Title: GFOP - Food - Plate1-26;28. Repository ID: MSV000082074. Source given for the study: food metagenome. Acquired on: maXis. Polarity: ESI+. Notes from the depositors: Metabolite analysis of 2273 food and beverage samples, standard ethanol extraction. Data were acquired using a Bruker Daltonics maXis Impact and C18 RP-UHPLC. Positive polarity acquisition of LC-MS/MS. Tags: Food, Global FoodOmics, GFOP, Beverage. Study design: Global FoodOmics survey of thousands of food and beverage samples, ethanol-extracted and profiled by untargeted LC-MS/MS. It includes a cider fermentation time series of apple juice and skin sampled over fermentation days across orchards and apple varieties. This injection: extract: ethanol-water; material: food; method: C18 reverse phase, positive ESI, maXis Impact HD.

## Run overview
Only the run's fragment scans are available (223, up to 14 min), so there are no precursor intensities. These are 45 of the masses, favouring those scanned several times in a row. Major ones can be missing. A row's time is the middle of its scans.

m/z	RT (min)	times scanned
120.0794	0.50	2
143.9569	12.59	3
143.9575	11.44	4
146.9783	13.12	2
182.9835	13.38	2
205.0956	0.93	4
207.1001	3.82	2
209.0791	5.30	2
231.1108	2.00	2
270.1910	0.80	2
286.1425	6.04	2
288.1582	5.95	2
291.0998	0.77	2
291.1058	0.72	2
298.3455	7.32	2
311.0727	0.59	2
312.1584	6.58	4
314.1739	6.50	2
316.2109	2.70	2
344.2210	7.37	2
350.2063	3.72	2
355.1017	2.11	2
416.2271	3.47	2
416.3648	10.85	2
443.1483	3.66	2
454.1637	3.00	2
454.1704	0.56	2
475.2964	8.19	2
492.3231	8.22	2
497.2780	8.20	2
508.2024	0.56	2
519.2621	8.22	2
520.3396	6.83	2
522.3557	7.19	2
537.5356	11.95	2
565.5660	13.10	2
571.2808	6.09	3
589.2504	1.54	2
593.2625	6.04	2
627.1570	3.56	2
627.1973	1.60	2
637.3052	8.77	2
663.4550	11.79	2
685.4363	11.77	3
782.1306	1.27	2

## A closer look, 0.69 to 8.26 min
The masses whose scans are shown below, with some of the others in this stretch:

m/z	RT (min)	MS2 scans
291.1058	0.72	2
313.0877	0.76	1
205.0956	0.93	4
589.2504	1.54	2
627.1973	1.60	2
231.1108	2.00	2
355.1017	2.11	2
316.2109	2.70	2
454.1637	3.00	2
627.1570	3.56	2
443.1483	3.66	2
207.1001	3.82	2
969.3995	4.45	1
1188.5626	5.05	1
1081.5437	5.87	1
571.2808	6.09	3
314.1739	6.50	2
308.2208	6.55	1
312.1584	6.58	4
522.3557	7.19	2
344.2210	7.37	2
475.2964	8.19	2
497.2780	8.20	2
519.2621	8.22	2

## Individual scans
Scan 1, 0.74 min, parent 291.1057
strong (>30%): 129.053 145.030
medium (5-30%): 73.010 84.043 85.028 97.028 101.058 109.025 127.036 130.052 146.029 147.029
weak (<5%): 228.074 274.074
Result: Mass differences fit C6H10O5 to 129.053. Small ions: 85.028 C4H5O2+. Formula: undetermined. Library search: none.

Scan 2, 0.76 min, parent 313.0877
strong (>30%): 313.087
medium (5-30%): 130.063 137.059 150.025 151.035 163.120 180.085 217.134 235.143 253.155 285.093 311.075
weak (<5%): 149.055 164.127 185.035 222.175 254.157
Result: Ion formula C12H18NaO8+; adduct and structure open. This scan alone may not settle the call.

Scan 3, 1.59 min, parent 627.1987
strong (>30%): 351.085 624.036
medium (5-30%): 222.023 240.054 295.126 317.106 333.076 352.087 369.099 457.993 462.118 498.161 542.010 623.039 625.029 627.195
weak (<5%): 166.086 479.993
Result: Ion formula probably C28H36KN4O10+. Another ion of the same compound would help confirm this.
Peak assignments: 166.086 = C9H12NO2+; 222.023 = C6H8NO8+; 498.161 = C23H29KN3O7+; 627.195 = C28H36KN4O10+ (precursor)

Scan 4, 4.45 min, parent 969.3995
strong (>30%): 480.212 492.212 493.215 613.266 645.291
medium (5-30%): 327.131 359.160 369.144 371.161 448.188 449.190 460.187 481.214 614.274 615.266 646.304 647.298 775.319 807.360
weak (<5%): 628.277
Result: Ion C47H61N4O18+, likely [M+H]+ of C47H60N4O18; structure open. This scan alone may not settle the call.
Peak assignments: 327.131 = C18H19N2O4+

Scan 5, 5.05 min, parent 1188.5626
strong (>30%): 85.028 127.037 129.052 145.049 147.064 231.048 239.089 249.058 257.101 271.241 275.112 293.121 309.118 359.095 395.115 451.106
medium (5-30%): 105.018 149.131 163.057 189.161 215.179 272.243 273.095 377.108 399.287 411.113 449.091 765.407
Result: Ion formula probably C53H90NO28+. Likely class: Prenol lipids.
Peak assignments: 85.028 = C4H5O2+; 105.018 = C3H5O4+; 127.037 = C6H7O3+; 129.052 = C6H9O3+; 145.049 = C6H9O4+; 147.064 = C6H11O4+; 149.131 = C11H17+; 163.057 = C6H11O5+; 189.161 = C14H21+; 215.179 = C16H23+; 231.048 = C9H11O7+; 239.089 = C12H15O5+; 249.058 = C9H13O8+; 257.101 = C12H17O6+; 271.241 = C20H31+; 273.095 = C12H17O7+; 275.112 = C12H19O7+; 293.121 = C12H21O8+; 359.095 = C15H19O10+; 395.115 = C15H23O12+; 399.287 = C26H39O3+; 765.407 = C33H65O19+

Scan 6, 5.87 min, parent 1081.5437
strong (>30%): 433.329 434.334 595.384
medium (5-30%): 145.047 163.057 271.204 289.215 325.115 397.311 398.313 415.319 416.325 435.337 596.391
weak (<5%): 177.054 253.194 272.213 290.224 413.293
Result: Ion formula C51H85O24+; adduct and structure open. Likely class: Steroids and steroid derivatives. This scan alone may not settle the call.
Peak assignments: 145.047 = C6H9O4+; 271.204 = C19H27O+; 289.215 = C19H29O2+; 415.319 = C27H43O3+; 433.329 = C27H45O4+; 595.384 = C33H55O9+

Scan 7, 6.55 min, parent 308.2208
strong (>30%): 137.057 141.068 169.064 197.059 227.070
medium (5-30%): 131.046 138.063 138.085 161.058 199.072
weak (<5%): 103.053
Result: Ion formula C18H30NO3+; adduct and structure open. This scan alone may not settle the call.
Peak assignments: 103.053 = C8H7+; 131.046 = C9H7O+; 137.057 = C8H9O2+; 141.068 = C11H9+; 161.058 = C10H9O2+; 169.064 = C12H9O+

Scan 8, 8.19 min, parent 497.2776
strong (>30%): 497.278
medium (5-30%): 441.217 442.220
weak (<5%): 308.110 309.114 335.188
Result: Tentatively bis(2,4-ditert-butylphenyl) hydrogen phosphate, CC(C)(C)c1ccc(OP(=O)(O)Oc2ccc(C(C)(C)C)cc2C(C)(C)C)c(C(C)(C)C)c1 (C28H43O4P, [M+Na]+). Likely class: Organic phosphoric acids and derivatives. Another ion of the same compound would help confirm this.
Peak assignments: 441.217 = C24H35NaO4P+ (C4H8 lost); 497.278 = C28H43NaO4P+ (precursor)

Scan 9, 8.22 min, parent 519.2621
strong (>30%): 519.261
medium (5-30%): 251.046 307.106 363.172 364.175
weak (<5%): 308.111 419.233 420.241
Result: Appears at about the same time as scan 8, and the two masses fit one molecule, C28H43O4P, as [M+Na]+ there and [M+2Na-H]+ here. Going by this scan only: Ion formula probably C32H36N2NaO3+. Another ion of the same compound would help confirm this.

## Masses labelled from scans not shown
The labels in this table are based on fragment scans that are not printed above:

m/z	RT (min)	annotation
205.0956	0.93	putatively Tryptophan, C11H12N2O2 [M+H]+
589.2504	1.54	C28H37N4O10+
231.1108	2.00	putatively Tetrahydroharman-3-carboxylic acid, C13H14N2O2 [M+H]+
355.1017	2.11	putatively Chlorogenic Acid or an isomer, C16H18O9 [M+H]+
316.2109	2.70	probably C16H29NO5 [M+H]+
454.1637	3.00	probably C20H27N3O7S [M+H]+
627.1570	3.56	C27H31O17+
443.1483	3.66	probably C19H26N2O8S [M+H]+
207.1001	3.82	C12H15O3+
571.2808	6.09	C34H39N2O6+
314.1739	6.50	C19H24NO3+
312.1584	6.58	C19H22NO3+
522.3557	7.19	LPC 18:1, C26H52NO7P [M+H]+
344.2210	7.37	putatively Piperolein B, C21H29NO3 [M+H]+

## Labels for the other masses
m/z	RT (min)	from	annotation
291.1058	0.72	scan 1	unassigned
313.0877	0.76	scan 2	probably C12H18NaO8+
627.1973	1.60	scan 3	tentatively C28H36KN4O10+
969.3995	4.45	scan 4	probably C47H60N4O18 [M+H]+
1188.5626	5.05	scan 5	tentatively C53H90NO28+
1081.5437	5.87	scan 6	probably C51H85O24+
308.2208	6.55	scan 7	probably C18H30NO3+
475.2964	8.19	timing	probably [M+H]+ of the molecule that gives 497.2780 (C28H43O4P), usually a lab contaminant
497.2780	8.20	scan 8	tentatively bis(2,4-ditert-butylphenyl) hydrogen phosphate, C28H43O4P [M+Na]+, usually a lab contaminant
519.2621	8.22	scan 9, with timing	tentatively C32H36N2NaO3+, though it may just be [M+2Na-H]+ of the molecule that gives 497.2780 (C28H43O4P), usually a lab contaminant

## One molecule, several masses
- At 8.20 min, 2 masses probably come from one molecule, tentatively bis(2,4-ditert-butylphenyl) hydrogen phosphate (C28H43O4P), usually a lab contaminant: 497.2780 [M+Na]+ and 475.2964 [M+H]+.